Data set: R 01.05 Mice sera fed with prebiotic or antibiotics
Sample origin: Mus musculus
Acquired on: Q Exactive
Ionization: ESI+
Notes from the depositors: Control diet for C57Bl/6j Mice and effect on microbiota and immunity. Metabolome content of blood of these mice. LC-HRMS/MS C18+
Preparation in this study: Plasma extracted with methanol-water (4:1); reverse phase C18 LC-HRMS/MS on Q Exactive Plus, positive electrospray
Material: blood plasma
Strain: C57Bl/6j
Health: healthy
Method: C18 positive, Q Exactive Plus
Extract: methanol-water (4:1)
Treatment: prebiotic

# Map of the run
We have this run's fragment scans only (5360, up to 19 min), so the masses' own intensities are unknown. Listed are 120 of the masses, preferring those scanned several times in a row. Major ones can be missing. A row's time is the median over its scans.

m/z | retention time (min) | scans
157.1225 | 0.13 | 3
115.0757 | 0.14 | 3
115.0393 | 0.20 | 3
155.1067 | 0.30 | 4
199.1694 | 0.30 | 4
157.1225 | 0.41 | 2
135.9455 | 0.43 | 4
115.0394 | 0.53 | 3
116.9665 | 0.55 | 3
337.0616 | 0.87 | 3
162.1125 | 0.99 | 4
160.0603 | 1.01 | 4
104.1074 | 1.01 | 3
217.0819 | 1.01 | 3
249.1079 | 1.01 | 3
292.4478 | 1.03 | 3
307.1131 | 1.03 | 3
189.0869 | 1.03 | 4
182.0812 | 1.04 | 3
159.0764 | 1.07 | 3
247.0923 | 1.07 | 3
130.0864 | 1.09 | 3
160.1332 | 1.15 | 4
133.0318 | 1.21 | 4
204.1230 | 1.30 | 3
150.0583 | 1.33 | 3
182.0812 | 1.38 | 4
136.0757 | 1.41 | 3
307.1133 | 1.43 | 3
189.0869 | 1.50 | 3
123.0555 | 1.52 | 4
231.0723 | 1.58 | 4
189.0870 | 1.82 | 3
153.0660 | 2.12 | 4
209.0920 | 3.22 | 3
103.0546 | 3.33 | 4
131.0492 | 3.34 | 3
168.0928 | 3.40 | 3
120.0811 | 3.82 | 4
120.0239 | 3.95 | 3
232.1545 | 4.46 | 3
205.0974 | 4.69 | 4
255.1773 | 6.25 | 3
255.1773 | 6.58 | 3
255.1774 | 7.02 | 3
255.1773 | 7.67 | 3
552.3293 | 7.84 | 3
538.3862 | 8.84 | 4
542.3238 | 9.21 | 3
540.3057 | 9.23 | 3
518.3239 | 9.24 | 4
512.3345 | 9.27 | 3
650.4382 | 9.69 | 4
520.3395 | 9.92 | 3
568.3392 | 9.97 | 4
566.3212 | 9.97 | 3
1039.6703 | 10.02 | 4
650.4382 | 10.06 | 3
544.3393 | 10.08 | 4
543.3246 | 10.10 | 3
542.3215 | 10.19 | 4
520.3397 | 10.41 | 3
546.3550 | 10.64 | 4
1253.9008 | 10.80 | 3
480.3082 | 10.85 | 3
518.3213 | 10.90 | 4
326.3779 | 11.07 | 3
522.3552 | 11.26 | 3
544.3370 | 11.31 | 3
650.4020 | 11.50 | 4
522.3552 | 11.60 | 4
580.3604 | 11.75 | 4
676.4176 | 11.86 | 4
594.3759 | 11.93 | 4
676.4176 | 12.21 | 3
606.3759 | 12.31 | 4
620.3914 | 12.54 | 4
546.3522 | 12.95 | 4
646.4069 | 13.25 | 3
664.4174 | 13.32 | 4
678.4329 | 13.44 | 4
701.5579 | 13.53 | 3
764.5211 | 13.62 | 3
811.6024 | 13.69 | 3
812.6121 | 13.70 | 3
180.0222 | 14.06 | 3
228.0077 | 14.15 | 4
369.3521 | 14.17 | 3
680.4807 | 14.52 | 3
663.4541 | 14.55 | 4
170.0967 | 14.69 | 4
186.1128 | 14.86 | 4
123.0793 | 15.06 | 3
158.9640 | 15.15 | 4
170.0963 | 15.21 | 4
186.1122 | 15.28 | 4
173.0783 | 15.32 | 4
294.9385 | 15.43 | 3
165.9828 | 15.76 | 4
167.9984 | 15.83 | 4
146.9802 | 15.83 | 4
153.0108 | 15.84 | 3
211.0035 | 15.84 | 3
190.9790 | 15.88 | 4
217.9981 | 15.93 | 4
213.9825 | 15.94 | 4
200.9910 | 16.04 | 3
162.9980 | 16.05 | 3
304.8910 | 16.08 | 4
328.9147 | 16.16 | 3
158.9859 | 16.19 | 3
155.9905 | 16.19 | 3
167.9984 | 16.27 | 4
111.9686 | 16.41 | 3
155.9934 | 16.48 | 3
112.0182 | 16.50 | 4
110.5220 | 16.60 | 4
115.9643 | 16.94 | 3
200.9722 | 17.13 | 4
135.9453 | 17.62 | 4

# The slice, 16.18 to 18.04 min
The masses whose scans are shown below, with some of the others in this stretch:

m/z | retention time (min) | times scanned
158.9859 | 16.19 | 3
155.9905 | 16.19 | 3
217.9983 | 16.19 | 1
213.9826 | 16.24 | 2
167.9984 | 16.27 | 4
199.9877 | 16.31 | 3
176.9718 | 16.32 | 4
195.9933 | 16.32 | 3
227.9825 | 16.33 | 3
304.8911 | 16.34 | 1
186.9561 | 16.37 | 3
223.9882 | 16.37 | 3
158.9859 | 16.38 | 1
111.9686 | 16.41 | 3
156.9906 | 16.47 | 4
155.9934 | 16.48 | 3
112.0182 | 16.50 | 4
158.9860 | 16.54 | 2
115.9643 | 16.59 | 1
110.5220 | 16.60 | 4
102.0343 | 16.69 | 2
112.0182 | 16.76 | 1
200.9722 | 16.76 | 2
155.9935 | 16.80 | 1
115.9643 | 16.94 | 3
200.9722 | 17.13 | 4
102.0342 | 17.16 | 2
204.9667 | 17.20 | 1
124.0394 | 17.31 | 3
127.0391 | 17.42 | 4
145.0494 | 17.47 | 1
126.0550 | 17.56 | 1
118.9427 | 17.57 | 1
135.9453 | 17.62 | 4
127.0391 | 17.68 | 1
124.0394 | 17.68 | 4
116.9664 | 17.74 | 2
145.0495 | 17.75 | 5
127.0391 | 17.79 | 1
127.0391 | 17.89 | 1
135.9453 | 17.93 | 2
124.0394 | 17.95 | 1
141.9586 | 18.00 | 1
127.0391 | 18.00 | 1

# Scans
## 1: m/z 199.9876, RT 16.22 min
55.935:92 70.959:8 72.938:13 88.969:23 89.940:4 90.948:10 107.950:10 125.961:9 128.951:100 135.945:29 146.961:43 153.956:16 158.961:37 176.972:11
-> Likely inorganic or metal-containing ion. Estimated probability 0.80.

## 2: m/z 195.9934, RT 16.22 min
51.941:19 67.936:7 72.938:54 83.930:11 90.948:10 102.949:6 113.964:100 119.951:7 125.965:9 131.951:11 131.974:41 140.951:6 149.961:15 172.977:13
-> Likely inorganic or metal-containing ion. Estimated probability 0.80.

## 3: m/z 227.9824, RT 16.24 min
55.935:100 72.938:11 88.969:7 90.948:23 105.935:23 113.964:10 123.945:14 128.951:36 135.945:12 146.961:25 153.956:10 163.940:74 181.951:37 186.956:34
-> Likely inorganic or metal-containing ion. Estimated probability 0.80.

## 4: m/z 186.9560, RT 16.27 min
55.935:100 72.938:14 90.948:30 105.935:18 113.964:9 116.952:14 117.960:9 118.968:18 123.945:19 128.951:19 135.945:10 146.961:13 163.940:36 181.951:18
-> Likely inorganic or metal-containing ion. Estimated probability 0.80.

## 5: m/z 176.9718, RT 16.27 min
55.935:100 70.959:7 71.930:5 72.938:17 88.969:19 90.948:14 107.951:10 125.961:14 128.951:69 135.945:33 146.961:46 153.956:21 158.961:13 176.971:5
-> Likely inorganic or metal-containing ion. Estimated probability 0.80.

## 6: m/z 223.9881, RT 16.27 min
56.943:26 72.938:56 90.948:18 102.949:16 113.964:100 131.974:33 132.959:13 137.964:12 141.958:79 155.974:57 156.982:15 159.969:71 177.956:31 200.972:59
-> Likely inorganic or metal-containing ion. Estimated probability 0.80.

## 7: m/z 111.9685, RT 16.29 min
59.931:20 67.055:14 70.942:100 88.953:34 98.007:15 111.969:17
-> Likely inorganic or metal-containing ion. Estimated probability 0.80.

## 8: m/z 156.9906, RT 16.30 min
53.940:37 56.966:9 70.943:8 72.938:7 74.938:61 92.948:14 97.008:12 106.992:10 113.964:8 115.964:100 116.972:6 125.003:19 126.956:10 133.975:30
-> Likely inorganic or metal-containing ion. Estimated probability 0.80.

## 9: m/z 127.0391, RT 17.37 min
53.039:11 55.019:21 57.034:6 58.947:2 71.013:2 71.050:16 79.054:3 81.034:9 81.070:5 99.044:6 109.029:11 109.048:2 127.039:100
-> The ion is C6H7O3+. Estimated probability 1.00.

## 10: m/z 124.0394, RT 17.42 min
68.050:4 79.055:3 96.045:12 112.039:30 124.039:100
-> Fragment formulas: 96.045 C5H6NO+, 68.050 C4H6N+. The ion is C6H6NO2+. Estimated probability 0.98.
Structure candidates for C6H5NO2 [M+H]+, most likely first: 5-hydroxypyridine-2-carbaldehyde, O=Cc1ccc(O)cn1 (0.05); 3-hydroxypyridine-2-carbaldehyde, O=Cc1ncccc1O (0.04); 4-oxo-1H-pyridine-2-carbaldehyde, O=Cc1cc(=O)cc[nH]1 (0.04); [1,3]dioxolo[4,5-b]pyridine, c1cnc2c(c1)OCO2 (0.04); other (0.83)

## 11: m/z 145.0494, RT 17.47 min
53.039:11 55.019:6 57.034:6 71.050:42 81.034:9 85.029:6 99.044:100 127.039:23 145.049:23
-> The ion is C6H9O4+. Estimated probability 1.00.

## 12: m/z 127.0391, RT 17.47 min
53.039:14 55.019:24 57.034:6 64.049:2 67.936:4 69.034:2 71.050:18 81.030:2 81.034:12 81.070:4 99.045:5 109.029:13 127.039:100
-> Peaks explained: 71.050 C4H7O+, 55.019 C3H3O+, 53.039 C4H5+. The ion is C6H7O3+. Estimated probability 1.00.

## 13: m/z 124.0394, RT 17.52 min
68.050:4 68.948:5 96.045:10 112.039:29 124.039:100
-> Assigned ions: 96.045 C5H6NO+, 68.050 C4H6N+. The ion is C6H6NO2+. Estimated probability 0.98.
Structure candidates for C6H5NO2 [M+H]+, most likely first: 5-hydroxypyridine-2-carbaldehyde, O=Cc1ccc(O)cn1 (0.05); 3-hydroxypyridine-2-carbaldehyde, O=Cc1ncccc1O (0.04); 4-oxo-1H-pyridine-2-carbaldehyde, O=Cc1cc(=O)cc[nH]1 (0.04); [1,3]dioxolo[4,5-b]pyridine, c1cnc2c(c1)OCO2 (0.04); other (0.83)

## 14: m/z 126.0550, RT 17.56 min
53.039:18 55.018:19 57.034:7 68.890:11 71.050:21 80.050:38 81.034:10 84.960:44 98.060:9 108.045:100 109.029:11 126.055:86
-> Assigned ions: 108.045 C6H6NO+, 80.050 C5H6N+, 71.050 C4H7O+. Ion C6H8NO2+, likely [M+H]+ of C6H7NO2; structure open. Estimated probability 0.97.
Structure candidates for C6H7NO2 [M+H]+, most likely first: 4-Aminocatechol, Nc1ccc(O)c(O)c1 (0.18); 4-aminobenzene-1,3-diol, Nc1ccc(O)cc1O (0.09); 3-iminocyclohexane-1,2-dione, N=C1CCCC(=O)C1=O (0.05); 2-aminobenzene-1,3-diol, Nc1c(O)cccc1O (0.05); aminohydroquinone, Nc1cc(O)ccc1O (0.04); other (0.59)

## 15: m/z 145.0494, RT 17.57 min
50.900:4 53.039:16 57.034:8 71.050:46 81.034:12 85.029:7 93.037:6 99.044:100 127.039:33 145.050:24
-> Fragments: 127.039 C6H7O3+, 99.044 C5H7O2+, 81.034 C5H5O+, 71.050 C4H7O+, 57.034 C3H5O+, 53.039 C4H5+. The ion is C6H9O4+. Estimated probability 1.00.

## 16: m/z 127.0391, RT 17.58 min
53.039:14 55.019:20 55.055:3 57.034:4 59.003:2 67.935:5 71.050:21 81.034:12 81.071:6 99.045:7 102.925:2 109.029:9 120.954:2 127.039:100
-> Assigned product ions: 71.050 C4H7O+, 55.019 C3H3O+. The ion is C6H7O3+. Estimated probability 1.00.

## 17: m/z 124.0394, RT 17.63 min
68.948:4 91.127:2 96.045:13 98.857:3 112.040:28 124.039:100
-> The ion is C6H6NO2+. Estimated probability 0.98.
Structure candidates for C6H5NO2 [M+H]+, most likely first: 5-hydroxypyridine-2-carbaldehyde, O=Cc1ccc(O)cn1 (0.05); 3-hydroxypyridine-2-carbaldehyde, O=Cc1ncccc1O (0.04); 4-oxo-1H-pyridine-2-carbaldehyde, O=Cc1cc(=O)cc[nH]1 (0.04); [1,3]dioxolo[4,5-b]pyridine, c1cnc2c(c1)OCO2 (0.04); other (0.83)

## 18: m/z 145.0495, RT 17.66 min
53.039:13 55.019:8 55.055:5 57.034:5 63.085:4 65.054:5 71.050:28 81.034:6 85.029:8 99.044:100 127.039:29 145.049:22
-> Peaks explained: 127.039 C6H7O3+, 99.044 C5H7O2+. The ion is C6H9O4+. Estimated probability 1.00.

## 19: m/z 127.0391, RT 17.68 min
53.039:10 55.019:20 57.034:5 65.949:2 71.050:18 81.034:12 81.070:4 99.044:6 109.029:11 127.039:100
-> Assigned ions: 71.050 C4H7O+, 55.019 C3H3O+. The ion is C6H7O3+. Estimated probability 1.00. Class: Pyrans.

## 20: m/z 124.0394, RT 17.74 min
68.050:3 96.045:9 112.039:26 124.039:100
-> Fragment formulas: 96.045 C5H6NO+, 68.050 C4H6N+. The ion is C6H6NO2+. Estimated probability 0.98.
Structure candidates for C6H5NO2 [M+H]+, most likely first: 5-hydroxypyridine-2-carbaldehyde, O=Cc1ccc(O)cn1 (0.05); 3-hydroxypyridine-2-carbaldehyde, O=Cc1ncccc1O (0.04); 4-oxo-1H-pyridine-2-carbaldehyde, O=Cc1cc(=O)cc[nH]1 (0.04); [1,3]dioxolo[4,5-b]pyridine, c1cnc2c(c1)OCO2 (0.04); other (0.83)

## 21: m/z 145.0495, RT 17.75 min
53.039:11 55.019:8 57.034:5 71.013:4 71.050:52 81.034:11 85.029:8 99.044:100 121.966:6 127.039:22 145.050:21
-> Fragments: 127.039 C6H7O3+, 99.044 C5H7O2+, 71.050 C4H7O+. The ion is C6H9O4+. Estimated probability 1.00.

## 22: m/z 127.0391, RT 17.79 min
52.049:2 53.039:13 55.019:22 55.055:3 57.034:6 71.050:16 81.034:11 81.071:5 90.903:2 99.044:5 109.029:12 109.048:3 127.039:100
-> Peaks explained: 71.050 C4H7O+, 55.019 C3H3O+, 53.039 C4H5+. The ion is C6H7O3+. Estimated probability 1.00.

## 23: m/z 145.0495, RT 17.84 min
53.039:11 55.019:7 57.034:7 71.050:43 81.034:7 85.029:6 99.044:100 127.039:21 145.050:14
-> Assigned ions: 127.039 C6H7O3+, 99.044 C5H7O2+, 71.050 C4H7O+, 57.034 C3H5O+, 55.019 C3H3O+, 53.039 C4H5+. The ion is C6H9O4+. Estimated probability 1.00.

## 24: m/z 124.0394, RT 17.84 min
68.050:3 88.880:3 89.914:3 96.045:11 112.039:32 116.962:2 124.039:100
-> Fragments: 96.045 C5H6NO+, 68.050 C4H6N+. The ion is C6H6NO2+. Estimated probability 0.98.
Structure candidates for C6H5NO2 [M+H]+, most likely first: 5-hydroxypyridine-2-carbaldehyde, O=Cc1ccc(O)cn1 (0.05); 3-hydroxypyridine-2-carbaldehyde, O=Cc1ncccc1O (0.04); 4-oxo-1H-pyridine-2-carbaldehyde, O=Cc1cc(=O)cc[nH]1 (0.04); [1,3]dioxolo[4,5-b]pyridine, c1cnc2c(c1)OCO2 (0.04); other (0.83)

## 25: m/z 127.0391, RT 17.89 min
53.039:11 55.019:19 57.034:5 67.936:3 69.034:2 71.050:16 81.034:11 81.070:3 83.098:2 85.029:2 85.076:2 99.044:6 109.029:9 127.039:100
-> Assigned product ions: 71.050 C4H7O+, 55.019 C3H3O+. The ion is C6H7O3+. Estimated probability 1.00. Class: Pyrans.

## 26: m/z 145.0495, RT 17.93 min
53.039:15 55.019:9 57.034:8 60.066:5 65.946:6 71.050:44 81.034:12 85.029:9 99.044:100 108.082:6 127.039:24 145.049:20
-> Peaks explained: 127.039 C6H7O3+, 99.044 C5H7O2+, 71.050 C4H7O+, 53.039 C4H5+. The ion is C6H9O4+. Estimated probability 1.00.

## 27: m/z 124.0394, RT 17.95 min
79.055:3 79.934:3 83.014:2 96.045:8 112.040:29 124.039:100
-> Assigned product ions: 96.045 C5H6NO+, 83.014 C4H3O2+. Ion C6H6NO2+, likely [M+H]+ of C6H5NO2; structure open. Estimated probability 0.92. Class: Pyridines and derivatives.
Structure candidates for C6H5NO2 [M+H]+, most likely first: 4H-pyrano[3,4-d][1,2]oxazole, C1=Cc2oncc2CO1 (0.12); 4H-pyrano[3,2-d][1,2]oxazole, C1=COc2oncc2C1 (0.09); 1-oxidoazepin-1-ium-4-one, O=c1ccc[n+]([O-])cc1 (0.08); other (0.71)

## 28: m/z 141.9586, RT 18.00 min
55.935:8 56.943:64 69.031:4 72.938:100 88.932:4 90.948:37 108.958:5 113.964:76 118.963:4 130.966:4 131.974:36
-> Likely inorganic or metal-containing ion. Estimated probability 0.80.

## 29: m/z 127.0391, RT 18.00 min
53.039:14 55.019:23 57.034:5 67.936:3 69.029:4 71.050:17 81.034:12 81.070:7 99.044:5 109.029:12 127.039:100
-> Fragments: 81.034 C5H5O+, 71.050 C4H7O+, 55.019 C3H3O+, 53.039 C4H5+. The ion is C6H7O3+. Estimated probability 1.00.

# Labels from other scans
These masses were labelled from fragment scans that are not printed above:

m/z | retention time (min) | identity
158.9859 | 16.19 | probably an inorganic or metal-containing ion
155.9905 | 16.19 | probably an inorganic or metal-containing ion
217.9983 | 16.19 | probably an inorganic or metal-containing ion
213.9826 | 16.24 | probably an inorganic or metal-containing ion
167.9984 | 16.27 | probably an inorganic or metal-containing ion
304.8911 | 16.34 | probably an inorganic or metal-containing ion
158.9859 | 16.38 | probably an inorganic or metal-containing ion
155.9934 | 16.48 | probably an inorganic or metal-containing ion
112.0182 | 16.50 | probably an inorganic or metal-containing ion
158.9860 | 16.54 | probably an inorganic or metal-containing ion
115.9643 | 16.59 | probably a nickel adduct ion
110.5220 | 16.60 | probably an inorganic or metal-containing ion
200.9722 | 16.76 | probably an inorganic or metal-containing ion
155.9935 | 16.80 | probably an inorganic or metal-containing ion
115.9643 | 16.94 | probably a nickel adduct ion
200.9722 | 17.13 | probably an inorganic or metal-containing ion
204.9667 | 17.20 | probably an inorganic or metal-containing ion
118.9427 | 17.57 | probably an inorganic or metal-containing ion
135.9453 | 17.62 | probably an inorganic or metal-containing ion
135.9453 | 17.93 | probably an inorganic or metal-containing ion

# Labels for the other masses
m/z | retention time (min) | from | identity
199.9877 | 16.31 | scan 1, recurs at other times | probably an inorganic or metal-containing ion (perhaps background, or a peak's tail)
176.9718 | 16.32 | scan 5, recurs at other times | probably an inorganic or metal-containing ion (perhaps background, or a peak's tail)
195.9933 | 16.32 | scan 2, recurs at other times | probably an inorganic or metal-containing ion (perhaps background, or a peak's tail)
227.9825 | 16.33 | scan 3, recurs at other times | probably an inorganic or metal-containing ion (perhaps background, or a peak's tail)
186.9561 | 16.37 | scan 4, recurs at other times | probably an inorganic or metal-containing ion (perhaps background, or a peak's tail)
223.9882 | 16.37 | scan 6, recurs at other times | probably an inorganic or metal-containing ion (perhaps background, or a peak's tail)
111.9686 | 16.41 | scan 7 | probably an inorganic or metal-containing ion
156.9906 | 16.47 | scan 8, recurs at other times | probably an inorganic or metal-containing ion (perhaps background, or a peak's tail)
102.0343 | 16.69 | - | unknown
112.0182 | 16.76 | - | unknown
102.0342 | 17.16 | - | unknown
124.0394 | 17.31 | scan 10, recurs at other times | C6H6NO2+ (perhaps background, or a peak's tail)
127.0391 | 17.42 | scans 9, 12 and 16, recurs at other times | C6H7O3+ (perhaps background, or a peak's tail)
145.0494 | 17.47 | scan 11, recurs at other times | C6H9O4+ (perhaps background, or a peak's tail)
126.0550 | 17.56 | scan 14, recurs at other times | probably C6H7NO2 [M+H]+ (perhaps background, or a peak's tail)
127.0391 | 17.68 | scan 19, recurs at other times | C6H7O3+ (perhaps background, or a peak's tail)
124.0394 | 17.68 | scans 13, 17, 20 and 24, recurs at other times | C6H6NO2+ (perhaps background, or a peak's tail)
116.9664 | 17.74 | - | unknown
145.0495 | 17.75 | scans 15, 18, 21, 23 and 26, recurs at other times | C6H9O4+ (perhaps background, or a peak's tail)
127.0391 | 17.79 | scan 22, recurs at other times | C6H7O3+ (perhaps background, or a peak's tail)
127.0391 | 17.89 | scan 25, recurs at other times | C6H7O3+ (perhaps background, or a peak's tail)
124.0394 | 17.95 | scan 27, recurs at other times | probably C6H5NO2 [M+H]+ (perhaps background, or a peak's tail)
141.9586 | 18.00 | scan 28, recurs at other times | probably an inorganic or metal-containing ion (perhaps background, or a peak's tail)
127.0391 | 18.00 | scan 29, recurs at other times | C6H7O3+ (perhaps background, or a peak's tail)